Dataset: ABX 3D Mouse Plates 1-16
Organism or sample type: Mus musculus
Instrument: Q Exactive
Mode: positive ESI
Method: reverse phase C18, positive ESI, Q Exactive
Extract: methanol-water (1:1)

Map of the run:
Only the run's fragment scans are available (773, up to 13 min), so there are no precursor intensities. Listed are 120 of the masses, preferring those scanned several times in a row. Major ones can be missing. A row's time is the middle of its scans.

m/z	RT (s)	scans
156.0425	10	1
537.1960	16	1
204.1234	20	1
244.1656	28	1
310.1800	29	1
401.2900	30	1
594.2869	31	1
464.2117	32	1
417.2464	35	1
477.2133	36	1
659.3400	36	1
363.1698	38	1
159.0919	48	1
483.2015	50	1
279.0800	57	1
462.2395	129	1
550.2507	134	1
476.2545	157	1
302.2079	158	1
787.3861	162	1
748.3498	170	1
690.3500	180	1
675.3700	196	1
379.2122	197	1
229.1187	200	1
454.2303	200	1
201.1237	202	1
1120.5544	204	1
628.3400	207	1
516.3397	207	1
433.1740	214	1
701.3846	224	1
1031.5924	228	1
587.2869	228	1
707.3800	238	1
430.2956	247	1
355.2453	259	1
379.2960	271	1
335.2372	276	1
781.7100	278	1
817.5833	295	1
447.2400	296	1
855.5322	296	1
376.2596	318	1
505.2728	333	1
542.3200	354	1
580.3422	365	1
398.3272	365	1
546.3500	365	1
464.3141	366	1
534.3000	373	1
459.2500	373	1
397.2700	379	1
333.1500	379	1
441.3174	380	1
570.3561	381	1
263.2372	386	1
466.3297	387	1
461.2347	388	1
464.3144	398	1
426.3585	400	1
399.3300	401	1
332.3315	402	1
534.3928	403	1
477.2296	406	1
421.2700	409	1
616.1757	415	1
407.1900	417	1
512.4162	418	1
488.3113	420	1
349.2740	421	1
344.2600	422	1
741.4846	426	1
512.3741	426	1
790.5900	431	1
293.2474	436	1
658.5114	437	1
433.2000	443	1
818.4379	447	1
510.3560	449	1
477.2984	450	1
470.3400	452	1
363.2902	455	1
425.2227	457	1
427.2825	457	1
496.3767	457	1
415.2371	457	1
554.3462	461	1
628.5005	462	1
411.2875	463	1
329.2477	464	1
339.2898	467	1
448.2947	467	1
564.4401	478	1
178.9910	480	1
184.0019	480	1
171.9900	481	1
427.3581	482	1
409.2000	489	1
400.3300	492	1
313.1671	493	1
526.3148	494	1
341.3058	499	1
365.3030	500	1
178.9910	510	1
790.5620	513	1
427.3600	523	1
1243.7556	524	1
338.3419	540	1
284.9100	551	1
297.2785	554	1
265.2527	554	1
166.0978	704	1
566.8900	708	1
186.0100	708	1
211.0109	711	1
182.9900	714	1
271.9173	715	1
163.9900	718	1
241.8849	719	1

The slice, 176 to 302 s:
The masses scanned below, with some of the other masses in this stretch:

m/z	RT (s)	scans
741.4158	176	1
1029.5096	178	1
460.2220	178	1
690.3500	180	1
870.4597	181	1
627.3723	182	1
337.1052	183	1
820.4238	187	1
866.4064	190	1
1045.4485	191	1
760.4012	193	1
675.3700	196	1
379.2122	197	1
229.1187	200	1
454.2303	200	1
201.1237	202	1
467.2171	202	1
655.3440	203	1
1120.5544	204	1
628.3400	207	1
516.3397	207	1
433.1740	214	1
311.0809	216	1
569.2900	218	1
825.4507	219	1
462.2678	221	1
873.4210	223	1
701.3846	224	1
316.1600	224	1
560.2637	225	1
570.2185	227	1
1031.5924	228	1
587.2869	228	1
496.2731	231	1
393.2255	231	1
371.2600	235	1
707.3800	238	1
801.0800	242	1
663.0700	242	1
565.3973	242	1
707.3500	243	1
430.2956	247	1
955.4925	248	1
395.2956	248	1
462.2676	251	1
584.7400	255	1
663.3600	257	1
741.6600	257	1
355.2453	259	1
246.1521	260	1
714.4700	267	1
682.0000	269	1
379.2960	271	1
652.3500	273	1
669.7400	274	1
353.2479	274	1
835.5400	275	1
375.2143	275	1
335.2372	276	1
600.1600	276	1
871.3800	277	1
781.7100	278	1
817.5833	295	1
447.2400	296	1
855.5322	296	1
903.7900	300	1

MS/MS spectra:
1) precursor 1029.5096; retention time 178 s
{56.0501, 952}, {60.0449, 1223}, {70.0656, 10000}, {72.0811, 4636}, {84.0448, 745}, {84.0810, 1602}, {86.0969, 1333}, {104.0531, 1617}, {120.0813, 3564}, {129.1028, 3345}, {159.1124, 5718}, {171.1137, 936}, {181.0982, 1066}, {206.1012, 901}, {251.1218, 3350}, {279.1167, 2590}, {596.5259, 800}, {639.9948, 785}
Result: Tentative composition C48H73N10O13S+. This scan alone may not settle the call.
Peaks:
- m/z 171.1137 C8H15N2O2+
- m/z 159.1124 C7H15N2O2+
- m/z 129.1028 C6H13N2O+
- m/z 120.0813 C8H10N+
- m/z 104.0531 C4H10NS+
- m/z 86.0969 C5H12N+
- m/z 84.0810 C5H10N+
- m/z 84.0448 C4H6NO+
- m/z 72.0811 C4H10N+
- m/z 70.0656 C4H8N+
- m/z 60.0449 C2H6NO+
- m/z 56.0501 C3H6N+

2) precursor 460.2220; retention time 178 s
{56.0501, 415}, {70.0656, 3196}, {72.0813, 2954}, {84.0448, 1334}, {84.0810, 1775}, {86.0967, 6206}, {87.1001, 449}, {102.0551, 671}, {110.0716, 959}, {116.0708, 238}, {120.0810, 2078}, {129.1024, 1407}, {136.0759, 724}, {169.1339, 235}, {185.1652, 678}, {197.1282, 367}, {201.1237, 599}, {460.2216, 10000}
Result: Ion C25H31N3NaO4+, likely [M+Na]+ of C25H31N3O4; structure open.
Peaks:
- m/z 460.2216 C25H31N3NaO4+ precursor
- m/z 201.1237 C9H17N2O3+
- m/z 197.1282 C10H17N2O2+
- m/z 185.1652 C10H21N2O+
- m/z 136.0759 C8H10NO+
- m/z 129.1024 C6H13N2O+
- m/z 120.0810 C8H10N+
- m/z 110.0716 C5H8N3+
- m/z 102.0551 C4H8NO2+
- m/z 86.0967 C5H12N+
- m/z 84.0810 C5H10N+
- m/z 84.0448 C4H6NO+
- m/z 72.0813 C4H10N+
- m/z 70.0656 C4H8N+
- m/z 56.0501 C3H6N+
Structure candidates for C25H31N3O4 [M+Na]+, most likely first:
- Dicoumaroyl Spermidine, O=C(C=Cc1ccc(O)cc1)NCCCCNCCCNC(=O)C=Cc1ccc(O)cc1: 0.14
- O=C1CC(c2ccc(O)cc2)NCCCN(C(=O)C=Cc2ccc(O)cc2)CCCCN1: 0.13
- Lunarine, O=C1CCC23C=CC(=O)NCCCCNCCCNC(=O)C=Cc4ccc(c2c4)OC3C1: 0.08
- not listed: 0.65

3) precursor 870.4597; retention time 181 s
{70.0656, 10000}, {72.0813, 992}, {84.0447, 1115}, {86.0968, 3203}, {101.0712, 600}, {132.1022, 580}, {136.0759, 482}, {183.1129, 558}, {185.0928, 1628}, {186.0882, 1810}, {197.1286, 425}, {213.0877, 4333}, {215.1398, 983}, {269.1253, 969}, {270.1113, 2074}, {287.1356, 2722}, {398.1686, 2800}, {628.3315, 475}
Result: Ion C38H64N9O14+, likely [M+H]+ of C38H63N9O14; structure open.
Peaks:
- m/z 287.1356 C11H19N4O5+
- m/z 270.1113 C12H12N7O+
- m/z 215.1398 C10H19N2O3+
- m/z 213.0877 C9H13N2O4+
- m/z 197.1286 C10H17N2O2+
- m/z 186.0882 C7H12N3O3+
- m/z 185.0928 C8H13N2O3+
- m/z 183.1129 C9H15N2O2+
- m/z 136.0759 C8H10NO+
- m/z 132.1022 C6H14NO2+
- m/z 101.0712 C4H9N2O+
- m/z 86.0968 C5H12N+
- m/z 84.0447 C4H6NO+
- m/z 72.0813 C4H10N+
- m/z 70.0656 C4H8N+

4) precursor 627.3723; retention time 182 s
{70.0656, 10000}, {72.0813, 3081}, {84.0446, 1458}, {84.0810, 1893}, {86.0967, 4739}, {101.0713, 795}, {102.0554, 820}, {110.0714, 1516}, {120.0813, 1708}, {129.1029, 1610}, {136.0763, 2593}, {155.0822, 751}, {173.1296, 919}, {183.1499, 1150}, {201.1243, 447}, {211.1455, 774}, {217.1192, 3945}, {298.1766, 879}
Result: [M+H]+ of C29H50N6O9; a weak lead is CCC(C)C(NC(=O)C1CCCN1C(=O)C(NC(=O)C1CCCN1C(=O)C(NC(=O)C(N)CO)C(C)CC)C(C)O)C(=O)O or something close to it. Class: Polypeptides.
Peaks:
- m/z 298.1766 C14H24N3O4+
- m/z 211.1455 C11H19N2O2+
- m/z 201.1243 C9H17N2O3+
- m/z 183.1499 C10H19N2O+
- m/z 173.1296 C8H17N2O2+
- m/z 155.0822 C7H11N2O2+
- m/z 136.0763 C8H10NO+
- m/z 129.1029 C6H13N2O+
- m/z 120.0813 C8H10N+
- m/z 110.0714 C5H8N3+
- m/z 102.0554 C4H8NO2+
- m/z 101.0713 C4H9N2O+
- m/z 86.0967 C5H12N+
- m/z 84.0810 C5H10N+
- m/z 84.0446 C4H6NO+
- m/z 72.0813 C4H10N+
- m/z 70.0656 C4H8N+

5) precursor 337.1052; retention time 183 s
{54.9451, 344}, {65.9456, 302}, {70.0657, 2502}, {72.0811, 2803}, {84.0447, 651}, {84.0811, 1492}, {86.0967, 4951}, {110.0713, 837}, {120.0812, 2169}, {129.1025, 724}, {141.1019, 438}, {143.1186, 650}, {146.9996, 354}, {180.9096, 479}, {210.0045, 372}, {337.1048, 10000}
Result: Low-mass fragments fit 143.1186 C7H15N2O+, 129.1025 C6H13N2O+, 120.0812 C8H10N+, 110.0713 C5H8N3+, 86.0967 C5H12N+, 84.0811 C5H10N+, 84.0447 C4H6NO+, 72.0811 C4H10N+, 70.0657 C4H8N+. Possible markers: 120.0812 (phenylalanine immonium), 110.0713 (histidine immonium), 86.0967 (leucine or isoleucine immonium).

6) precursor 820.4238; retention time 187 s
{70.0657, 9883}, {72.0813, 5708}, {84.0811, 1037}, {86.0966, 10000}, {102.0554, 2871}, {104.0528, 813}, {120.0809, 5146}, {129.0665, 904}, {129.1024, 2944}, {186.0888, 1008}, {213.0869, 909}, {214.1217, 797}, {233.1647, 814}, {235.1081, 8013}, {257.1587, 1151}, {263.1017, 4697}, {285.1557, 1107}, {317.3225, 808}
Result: Low-mass fragments fit 129.1024 C6H13N2O+, 129.0665 C5H9N2O2+, 120.0809 C8H10N+, 102.0554 C4H8NO2+, 86.0966 C5H12N+, 84.0811 C5H10N+, 72.0813 C4H10N+, 70.0657 C4H8N+. Possible markers: 120.0809 (phenylalanine immonium), 86.0966 (leucine or isoleucine immonium), 70.0657 (proline immonium).

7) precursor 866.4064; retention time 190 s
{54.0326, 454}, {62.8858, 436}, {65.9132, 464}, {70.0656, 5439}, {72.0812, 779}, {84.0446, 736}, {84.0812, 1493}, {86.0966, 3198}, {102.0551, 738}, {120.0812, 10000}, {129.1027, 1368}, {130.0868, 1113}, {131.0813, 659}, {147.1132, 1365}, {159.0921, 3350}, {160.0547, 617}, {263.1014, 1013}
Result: Ion formula C41H56N9O12+; adduct and structure open. Class: Polypeptides. This scan alone may not settle the call.
Peaks:
- m/z 263.1014 C9H11N8O2+
- m/z 159.0921 C10H11N2+
- m/z 147.1132 C6H15N2O2+
- m/z 131.0813 C5H11N2O2+
- m/z 130.0868 C6H12NO2+
- m/z 129.1027 C6H13N2O+
- m/z 120.0812 C8H10N+
- m/z 102.0551 C4H8NO2+
- m/z 86.0966 C5H12N+
- m/z 84.0812 C5H10N+
- m/z 84.0446 C4H6NO+
- m/z 72.0812 C4H10N+
- m/z 70.0656 C4H8N+

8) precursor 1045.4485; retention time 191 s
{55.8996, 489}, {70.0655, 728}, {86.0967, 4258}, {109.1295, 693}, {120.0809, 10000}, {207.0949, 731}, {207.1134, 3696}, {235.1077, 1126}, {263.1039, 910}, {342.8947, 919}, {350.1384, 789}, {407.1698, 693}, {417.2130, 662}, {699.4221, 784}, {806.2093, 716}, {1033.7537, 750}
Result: Tentative composition C46H65N10O18+.
Peaks:
- m/z 235.1077 C12H15N2O3+
- m/z 207.1134 C11H15N2O2+
- m/z 120.0809 C8H10N+
- m/z 86.0967 C5H12N+
- m/z 70.0655 C4H8N+

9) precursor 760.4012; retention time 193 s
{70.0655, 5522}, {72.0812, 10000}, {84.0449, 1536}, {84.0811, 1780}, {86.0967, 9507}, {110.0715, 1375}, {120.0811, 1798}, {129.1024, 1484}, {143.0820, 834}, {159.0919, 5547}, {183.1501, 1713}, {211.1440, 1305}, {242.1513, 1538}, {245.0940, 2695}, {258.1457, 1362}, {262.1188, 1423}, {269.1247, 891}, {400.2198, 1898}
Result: Ion C35H54N9O10+, likely [M+H]+ of C35H53N9O10; structure open. Class: Polypeptides.
Peaks:
- m/z 262.1188 C13H16N3O3+
- m/z 258.1457 C11H20N3O4+
- m/z 242.1513 C11H20N3O3+
- m/z 211.1440 C11H19N2O2+
- m/z 183.1501 C10H19N2O+
- m/z 159.0919 C10H11N2+
- m/z 143.0820 C6H11N2O2+
- m/z 129.1024 C6H13N2O+
- m/z 120.0811 C8H10N+
- m/z 110.0715 C5H8N3+
- m/z 86.0967 C5H12N+
- m/z 84.0811 C5H10N+
- m/z 84.0449 C4H6NO+
- m/z 72.0812 C4H10N+
- m/z 70.0655 C4H8N+

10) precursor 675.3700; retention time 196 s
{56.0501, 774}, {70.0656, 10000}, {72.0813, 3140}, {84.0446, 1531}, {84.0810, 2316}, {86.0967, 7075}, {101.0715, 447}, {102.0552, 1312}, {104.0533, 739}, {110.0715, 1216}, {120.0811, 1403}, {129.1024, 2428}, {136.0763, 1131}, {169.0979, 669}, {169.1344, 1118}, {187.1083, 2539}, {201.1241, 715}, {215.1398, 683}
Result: Tentative composition C28H51N8O11+. This scan alone may not settle the call.
Peaks:
- m/z 215.1398 C10H19N2O3+
- m/z 201.1241 C9H17N2O3+
- m/z 187.1083 C8H15N2O3+
- m/z 169.1344 C9H17N2O+
- m/z 169.0979 C8H13N2O2+
- m/z 136.0763 C8H10NO+
- m/z 129.1024 C6H13N2O+
- m/z 120.0811 C8H10N+
- m/z 110.0715 C5H8N3+
- m/z 102.0552 C4H8NO2+
- m/z 101.0715 C4H9N2O+
- m/z 86.0967 C5H12N+
- m/z 84.0810 C5H10N+
- m/z 84.0446 C4H6NO+
- m/z 72.0813 C4H10N+
- m/z 70.0656 C4H8N+
- m/z 56.0501 C3H6N+

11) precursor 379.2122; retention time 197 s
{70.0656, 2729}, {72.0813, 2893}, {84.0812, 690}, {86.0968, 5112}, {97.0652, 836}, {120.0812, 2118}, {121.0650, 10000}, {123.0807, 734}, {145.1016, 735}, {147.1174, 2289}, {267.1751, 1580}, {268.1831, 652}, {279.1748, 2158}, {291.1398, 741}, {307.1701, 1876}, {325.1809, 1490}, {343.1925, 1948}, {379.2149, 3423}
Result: Neutral losses: 2 H2O to 343.1925, 3 H2O to 325.1809. Low-mass fragments fit 147.1174 C11H15+, 145.1016 C11H13+, 123.0807 C8H11O+, 121.0650 C8H9O+, 120.0812 C8H10N+, 97.0652 C6H9O+, 86.0968 C5H12N+, 84.0812 C5H10N+, 72.0813 C4H10N+, 70.0656 C4H8N+. Possible markers: 120.0812 (phenylalanine immonium), 86.0968 (leucine or isoleucine immonium), 70.0656 (proline immonium).

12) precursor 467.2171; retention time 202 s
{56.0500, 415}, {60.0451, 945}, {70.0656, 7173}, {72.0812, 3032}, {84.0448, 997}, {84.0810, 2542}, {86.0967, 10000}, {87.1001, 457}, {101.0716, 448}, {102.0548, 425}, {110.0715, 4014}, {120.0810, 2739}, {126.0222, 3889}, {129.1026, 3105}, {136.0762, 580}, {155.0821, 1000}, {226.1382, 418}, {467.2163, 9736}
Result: Ion C24H32N2NaO6+, likely [M+Na]+ of C24H32N2O6; structure open. Another ion of the same compound would help confirm this.
Peaks:
- m/z 467.2163 C24H32N2NaO6+ precursor
- m/z 155.0821 C7H11N2O2+
- m/z 136.0762 C8H10NO+
- m/z 129.1026 C6H13N2O+
- m/z 120.0810 C8H10N+
- m/z 102.0548 C4H8NO2+
- m/z 101.0716 C4H9N2O+
- m/z 86.0967 C5H12N+
- m/z 84.0810 C5H10N+
- m/z 84.0448 C4H6NO+
- m/z 72.0812 C4H10N+
- m/z 70.0656 C4H8N+
- m/z 60.0451 C2H6NO+
- m/z 56.0500 C3H6N+

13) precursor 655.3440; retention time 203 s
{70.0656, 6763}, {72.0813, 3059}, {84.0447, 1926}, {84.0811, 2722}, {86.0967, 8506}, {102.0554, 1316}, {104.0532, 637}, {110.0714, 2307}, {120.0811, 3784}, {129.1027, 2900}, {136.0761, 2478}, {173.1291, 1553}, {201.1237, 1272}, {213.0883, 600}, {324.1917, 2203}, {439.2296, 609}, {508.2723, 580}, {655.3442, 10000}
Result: Ion C31H48N6NaO8+, likely [M+Na]+ of C31H48N6O8; structure open. Another ion of the same compound would help confirm this.
Peaks:
- m/z 655.3442 C31H48N6NaO8+ precursor
- m/z 324.1917 C16H26N3O4+
- m/z 201.1237 C9H17N2O3+
- m/z 173.1291 C8H17N2O2+
- m/z 136.0761 C8H10NO+
- m/z 129.1027 C6H13N2O+
- m/z 120.0811 C8H10N+
- m/z 110.0714 C5H8N3+
- m/z 102.0554 C4H8NO2+
- m/z 86.0967 C5H12N+
- m/z 84.0811 C5H10N+
- m/z 84.0447 C4H6NO+
- m/z 72.0813 C4H10N+
- m/z 70.0656 C4H8N+

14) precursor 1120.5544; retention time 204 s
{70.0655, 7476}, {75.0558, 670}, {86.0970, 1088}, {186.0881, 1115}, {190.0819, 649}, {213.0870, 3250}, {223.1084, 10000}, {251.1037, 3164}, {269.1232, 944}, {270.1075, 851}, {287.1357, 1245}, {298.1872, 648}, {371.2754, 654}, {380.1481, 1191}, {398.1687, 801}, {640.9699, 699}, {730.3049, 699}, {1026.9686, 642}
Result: Low-mass fragments fit 86.0970 C5H12N+, 75.0558 C2H7N2O+, 70.0655 C4H8N+. Possible markers: 70.0655 (proline immonium).

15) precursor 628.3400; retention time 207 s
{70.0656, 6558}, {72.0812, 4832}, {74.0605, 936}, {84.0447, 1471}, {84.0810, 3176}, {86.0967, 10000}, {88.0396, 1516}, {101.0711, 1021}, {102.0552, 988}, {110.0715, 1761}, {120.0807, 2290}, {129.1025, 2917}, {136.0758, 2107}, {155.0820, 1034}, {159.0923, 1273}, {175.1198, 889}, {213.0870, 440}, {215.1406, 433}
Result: Low-mass fragments fit 159.0923 C10H11N2+, 155.0820 C7H11N2O2+, 136.0758 C8H10NO+, 129.1025 C6H13N2O+, 120.0807 C8H10N+, 110.0715 C5H8N3+, 102.0552 C4H8NO2+, 101.0711 C4H9N2O+, 88.0396 C3H6NO2+, 86.0967 C5H12N+, 84.0810 C5H10N+, 84.0447 C4H6NO+, 74.0605 C3H8NO+, 72.0812 C4H10N+, 70.0656 C4H8N+. Possible markers: 136.0758 (tyrosine immonium), 120.0807 (phenylalanine immonium), 110.0715 (histidine immonium).

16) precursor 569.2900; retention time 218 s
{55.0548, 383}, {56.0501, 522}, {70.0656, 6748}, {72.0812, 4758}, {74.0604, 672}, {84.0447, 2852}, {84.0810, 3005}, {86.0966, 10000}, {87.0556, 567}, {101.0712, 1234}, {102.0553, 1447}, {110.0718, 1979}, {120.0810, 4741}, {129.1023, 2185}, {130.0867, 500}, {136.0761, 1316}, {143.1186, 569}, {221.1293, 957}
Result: Low-mass fragments fit 143.1186 C7H15N2O+, 136.0761 C8H10NO+, 129.1023 C6H13N2O+, 120.0810 C8H10N+, 110.0718 C5H8N3+, 102.0553 C4H8NO2+, 101.0712 C4H9N2O+, 87.0556 C3H7N2O+, 86.0966 C5H12N+, 84.0810 C5H10N+, 84.0447 C4H6NO+, 74.0604 C3H8NO+, 72.0812 C4H10N+, 70.0656 C4H8N+, 56.0501 C3H6N+. Possible markers: 120.0810 (phenylalanine immonium), 110.0718 (histidine immonium), 84.0810 (lysine or pipecolate immonium). Formula candidates: C28H45N2O8S+, score 0.20.

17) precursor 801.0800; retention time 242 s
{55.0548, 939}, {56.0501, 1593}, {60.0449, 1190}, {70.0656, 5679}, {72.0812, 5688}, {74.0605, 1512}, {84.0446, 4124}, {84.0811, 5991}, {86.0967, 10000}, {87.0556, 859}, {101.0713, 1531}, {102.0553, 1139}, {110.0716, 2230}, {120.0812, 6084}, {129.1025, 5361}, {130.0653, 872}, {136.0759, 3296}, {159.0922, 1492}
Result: Low-mass fragments fit 159.0922 C10H11N2+, 136.0759 C8H10NO+, 130.0653 C9H8N+, 129.1025 C6H13N2O+, 120.0812 C8H10N+, 110.0716 C5H8N3+, 102.0553 C4H8NO2+, 101.0713 C4H9N2O+, 87.0556 C3H7N2O+, 86.0967 C5H12N+, 84.0811 C5H10N+, 84.0446 C4H6NO+, 74.0605 C3H8NO+, 72.0812 C4H10N+, 70.0656 C4H8N+, 60.0449 C2H6NO+, 56.0501 C3H6N+, 55.0548 C4H7+. Possible markers: 136.0759 (tyrosine immonium), 120.0812 (phenylalanine immonium), 110.0716 (histidine immonium).

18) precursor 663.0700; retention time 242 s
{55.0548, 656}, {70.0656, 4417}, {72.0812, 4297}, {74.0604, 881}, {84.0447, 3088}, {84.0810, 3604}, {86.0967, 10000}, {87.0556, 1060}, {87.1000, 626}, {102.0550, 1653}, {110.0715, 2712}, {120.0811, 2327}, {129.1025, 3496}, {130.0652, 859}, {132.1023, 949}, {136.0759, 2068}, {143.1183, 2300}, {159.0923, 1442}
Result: Low-mass fragments fit 159.0923 C10H11N2+, 143.1183 C7H15N2O+, 136.0759 C8H10NO+, 132.1023 C6H14NO2+, 130.0652 C9H8N+, 129.1025 C6H13N2O+, 120.0811 C8H10N+, 110.0715 C5H8N3+, 102.0550 C4H8NO2+, 87.0556 C3H7N2O+, 86.0967 C5H12N+, 84.0810 C5H10N+, 84.0447 C4H6NO+, 74.0604 C3H8NO+, 72.0812 C4H10N+, 70.0656 C4H8N+, 55.0548 C4H7+. Possible markers: 136.0759 (tyrosine immonium), 120.0811 (phenylalanine immonium), 110.0715 (histidine immonium). Formula candidates: C25H19N4O18+, score 0.08.

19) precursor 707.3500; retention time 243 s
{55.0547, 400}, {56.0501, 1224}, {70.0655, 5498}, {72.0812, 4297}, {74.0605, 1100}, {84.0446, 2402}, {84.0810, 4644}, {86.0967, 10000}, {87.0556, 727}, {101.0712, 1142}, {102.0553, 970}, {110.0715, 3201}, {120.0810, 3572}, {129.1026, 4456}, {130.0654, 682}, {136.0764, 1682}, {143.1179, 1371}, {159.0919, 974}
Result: Low-mass fragments fit 159.0919 C10H11N2+, 143.1179 C7H15N2O+, 136.0764 C8H10NO+, 130.0654 C9H8N+, 129.1026 C6H13N2O+, 120.0810 C8H10N+, 110.0715 C5H8N3+, 102.0553 C4H8NO2+, 101.0712 C4H9N2O+, 87.0556 C3H7N2O+, 86.0967 C5H12N+, 84.0810 C5H10N+, 84.0446 C4H6NO+, 74.0605 C3H8NO+, 72.0812 C4H10N+, 70.0655 C4H8N+, 56.0501 C3H6N+. Possible markers: 136.0764 (tyrosine immonium), 120.0810 (phenylalanine immonium), 110.0715 (histidine immonium).

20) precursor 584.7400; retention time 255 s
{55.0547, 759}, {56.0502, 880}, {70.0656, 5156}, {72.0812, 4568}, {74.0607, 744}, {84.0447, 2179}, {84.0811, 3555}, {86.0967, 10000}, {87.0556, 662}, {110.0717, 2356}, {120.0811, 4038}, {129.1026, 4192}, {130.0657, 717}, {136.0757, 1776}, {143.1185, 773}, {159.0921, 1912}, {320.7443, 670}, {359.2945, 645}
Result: Low-mass fragments fit 159.0921 C10H11N2+, 143.1185 C7H15N2O+, 136.0757 C8H10NO+, 130.0657 C9H8N+, 129.1026 C6H13N2O+, 120.0811 C8H10N+, 110.0717 C5H8N3+, 87.0556 C3H7N2O+, 86.0967 C5H12N+, 84.0811 C5H10N+, 84.0447 C4H6NO+, 74.0607 C3H8NO+, 72.0812 C4H10N+, 70.0656 C4H8N+, 55.0547 C4H7+. Possible markers: 159.0921 (tryptophan immonium), 136.0757 (tyrosine immonium), 120.0811 (phenylalanine immonium).

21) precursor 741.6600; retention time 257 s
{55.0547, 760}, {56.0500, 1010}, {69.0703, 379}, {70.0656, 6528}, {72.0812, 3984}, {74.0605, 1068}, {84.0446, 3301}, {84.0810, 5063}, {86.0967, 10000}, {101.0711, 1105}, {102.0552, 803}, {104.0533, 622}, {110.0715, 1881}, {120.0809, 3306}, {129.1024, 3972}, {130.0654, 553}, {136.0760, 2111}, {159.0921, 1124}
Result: Low-mass fragments fit 159.0921 C10H11N2+, 136.0760 C8H10NO+, 130.0654 C9H8N+, 129.1024 C6H13N2O+, 120.0809 C8H10N+, 110.0715 C5H8N3+, 102.0552 C4H8NO2+, 101.0711 C4H9N2O+, 86.0967 C5H12N+, 84.0810 C5H10N+, 84.0446 C4H6NO+, 74.0605 C3H8NO+, 72.0812 C4H10N+, 70.0656 C4H8N+, 56.0500 C3H6N+, 55.0547 C4H7+. Possible markers: 136.0760 (tyrosine immonium), 120.0809 (phenylalanine immonium), 110.0715 (histidine immonium).

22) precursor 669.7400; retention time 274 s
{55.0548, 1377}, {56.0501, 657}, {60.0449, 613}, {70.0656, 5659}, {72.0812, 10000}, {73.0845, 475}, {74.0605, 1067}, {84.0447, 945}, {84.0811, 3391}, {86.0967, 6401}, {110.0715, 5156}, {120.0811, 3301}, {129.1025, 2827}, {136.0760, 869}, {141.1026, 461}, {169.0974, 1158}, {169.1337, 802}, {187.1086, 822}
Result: Low-mass fragments fit 169.1337 C9H17N2O+, 169.0974 C8H13N2O2+, 136.0760 C8H10NO+, 129.1025 C6H13N2O+, 120.0811 C8H10N+, 110.0715 C5H8N3+, 86.0967 C5H12N+, 84.0811 C5H10N+, 84.0447 C4H6NO+, 74.0605 C3H8NO+, 72.0812 C4H10N+, 70.0656 C4H8N+, 60.0449 C2H6NO+, 56.0501 C3H6N+, 55.0548 C4H7+. Possible markers: 120.0811 (phenylalanine immonium), 110.0715 (histidine immonium), 86.0967 (leucine or isoleucine immonium).

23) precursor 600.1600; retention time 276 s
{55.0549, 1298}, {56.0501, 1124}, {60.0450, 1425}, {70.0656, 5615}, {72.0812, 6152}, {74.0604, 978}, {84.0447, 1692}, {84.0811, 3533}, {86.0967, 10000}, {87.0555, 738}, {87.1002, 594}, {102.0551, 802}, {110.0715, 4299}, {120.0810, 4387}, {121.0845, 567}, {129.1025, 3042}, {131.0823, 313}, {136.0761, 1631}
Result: Low-mass fragments fit 136.0761 C8H10NO+, 129.1025 C6H13N2O+, 120.0810 C8H10N+, 110.0715 C5H8N3+, 102.0551 C4H8NO2+, 87.0555 C3H7N2O+, 86.0967 C5H12N+, 84.0811 C5H10N+, 84.0447 C4H6NO+, 74.0604 C3H8NO+, 72.0812 C4H10N+, 70.0656 C4H8N+, 60.0450 C2H6NO+, 56.0501 C3H6N+, 55.0549 C4H7+. Possible markers: 136.0761 (tyrosine immonium), 120.0810 (phenylalanine immonium), 110.0715 (histidine immonium).

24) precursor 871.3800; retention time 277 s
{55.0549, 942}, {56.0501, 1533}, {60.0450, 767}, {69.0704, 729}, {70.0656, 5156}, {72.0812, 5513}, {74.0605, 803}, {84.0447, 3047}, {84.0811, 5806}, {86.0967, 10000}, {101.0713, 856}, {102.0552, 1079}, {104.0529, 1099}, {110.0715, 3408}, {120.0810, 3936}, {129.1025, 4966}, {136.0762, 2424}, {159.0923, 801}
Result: Low-mass fragments fit 159.0923 C10H11N2+, 136.0762 C8H10NO+, 129.1025 C6H13N2O+, 120.0810 C8H10N+, 110.0715 C5H8N3+, 102.0552 C4H8NO2+, 101.0713 C4H9N2O+, 86.0967 C5H12N+, 84.0811 C5H10N+, 84.0447 C4H6NO+, 74.0605 C3H8NO+, 72.0812 C4H10N+, 70.0656 C4H8N+, 69.0704 C5H9+, 60.0450 C2H6NO+, 56.0501 C3H6N+, 55.0549 C4H7+. Possible markers: 136.0762 (tyrosine immonium), 120.0810 (phenylalanine immonium), 110.0715 (histidine immonium).

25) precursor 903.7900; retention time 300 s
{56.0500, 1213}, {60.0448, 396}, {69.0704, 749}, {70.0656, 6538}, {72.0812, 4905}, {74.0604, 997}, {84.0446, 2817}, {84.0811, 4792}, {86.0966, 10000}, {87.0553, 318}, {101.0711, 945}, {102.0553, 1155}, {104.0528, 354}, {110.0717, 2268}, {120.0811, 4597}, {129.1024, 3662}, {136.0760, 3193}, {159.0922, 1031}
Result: Low-mass fragments fit 159.0922 C10H11N2+, 136.0760 C8H10NO+, 129.1024 C6H13N2O+, 120.0811 C8H10N+, 110.0717 C5H8N3+, 102.0553 C4H8NO2+, 101.0711 C4H9N2O+, 86.0966 C5H12N+, 84.0811 C5H10N+, 84.0446 C4H6NO+, 74.0604 C3H8NO+, 72.0812 C4H10N+, 70.0656 C4H8N+, 69.0704 C5H9+, 56.0500 C3H6N+. Possible markers: 136.0760 (tyrosine immonium), 120.0811 (phenylalanine immonium), 110.0717 (histidine immonium).

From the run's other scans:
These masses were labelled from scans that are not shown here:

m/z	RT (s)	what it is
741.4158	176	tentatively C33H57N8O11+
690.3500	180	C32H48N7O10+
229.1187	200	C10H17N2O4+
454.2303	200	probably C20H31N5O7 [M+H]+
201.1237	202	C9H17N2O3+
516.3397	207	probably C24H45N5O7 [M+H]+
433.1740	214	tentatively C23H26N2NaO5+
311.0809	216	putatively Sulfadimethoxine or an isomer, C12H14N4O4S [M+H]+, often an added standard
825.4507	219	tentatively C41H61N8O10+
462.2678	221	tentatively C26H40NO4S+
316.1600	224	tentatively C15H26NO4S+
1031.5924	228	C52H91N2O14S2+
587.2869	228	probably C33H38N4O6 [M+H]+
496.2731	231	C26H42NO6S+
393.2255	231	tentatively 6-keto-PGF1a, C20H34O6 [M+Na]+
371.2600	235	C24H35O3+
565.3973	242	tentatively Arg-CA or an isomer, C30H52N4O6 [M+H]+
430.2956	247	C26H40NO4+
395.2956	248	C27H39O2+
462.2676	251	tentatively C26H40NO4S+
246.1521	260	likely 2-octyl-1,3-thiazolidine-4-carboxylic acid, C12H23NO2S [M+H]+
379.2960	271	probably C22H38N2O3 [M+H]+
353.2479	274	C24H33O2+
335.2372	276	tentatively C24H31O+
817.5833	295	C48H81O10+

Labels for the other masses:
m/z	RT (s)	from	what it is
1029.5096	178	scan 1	tentatively C48H73N10O13S+
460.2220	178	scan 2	probably C25H31N3O4 [M+Na]+
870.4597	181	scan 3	probably C38H63N9O14 [M+H]+
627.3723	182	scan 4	tentatively CCC(C)C(NC(=O)C1CCCN1C(=O)C(NC(=O)C1CCCN1C(=O)C(NC(=O)C(N)CO)C(C)CC)C(C)O)C(=O)O or an isomer, C29H50N6O9 [M+H]+
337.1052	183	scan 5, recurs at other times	not assigned (perhaps background, or a peak's tail)
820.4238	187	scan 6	not assigned
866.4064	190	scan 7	probably C41H56N9O12+
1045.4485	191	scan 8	tentatively C46H65N10O18+
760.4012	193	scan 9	probably C35H53N9O10 [M+H]+
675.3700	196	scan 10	tentatively C28H51N8O11+
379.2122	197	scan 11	not assigned
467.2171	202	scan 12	probably C24H32N2O6 [M+Na]+
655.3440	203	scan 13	probably C31H48N6O8 [M+Na]+
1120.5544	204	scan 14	not assigned
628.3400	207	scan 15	not assigned
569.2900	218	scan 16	not assigned
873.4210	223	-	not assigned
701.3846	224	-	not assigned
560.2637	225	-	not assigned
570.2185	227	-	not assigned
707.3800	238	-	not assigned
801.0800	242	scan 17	not assigned
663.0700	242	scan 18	not assigned
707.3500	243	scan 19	not assigned
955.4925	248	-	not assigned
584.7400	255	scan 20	not assigned
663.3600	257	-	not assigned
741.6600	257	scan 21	not assigned
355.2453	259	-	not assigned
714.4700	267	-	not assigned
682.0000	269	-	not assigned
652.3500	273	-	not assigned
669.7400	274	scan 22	not assigned
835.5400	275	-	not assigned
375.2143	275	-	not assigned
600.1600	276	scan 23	not assigned
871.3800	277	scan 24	not assigned
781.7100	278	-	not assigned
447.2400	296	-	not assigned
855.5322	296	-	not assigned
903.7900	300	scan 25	not assigned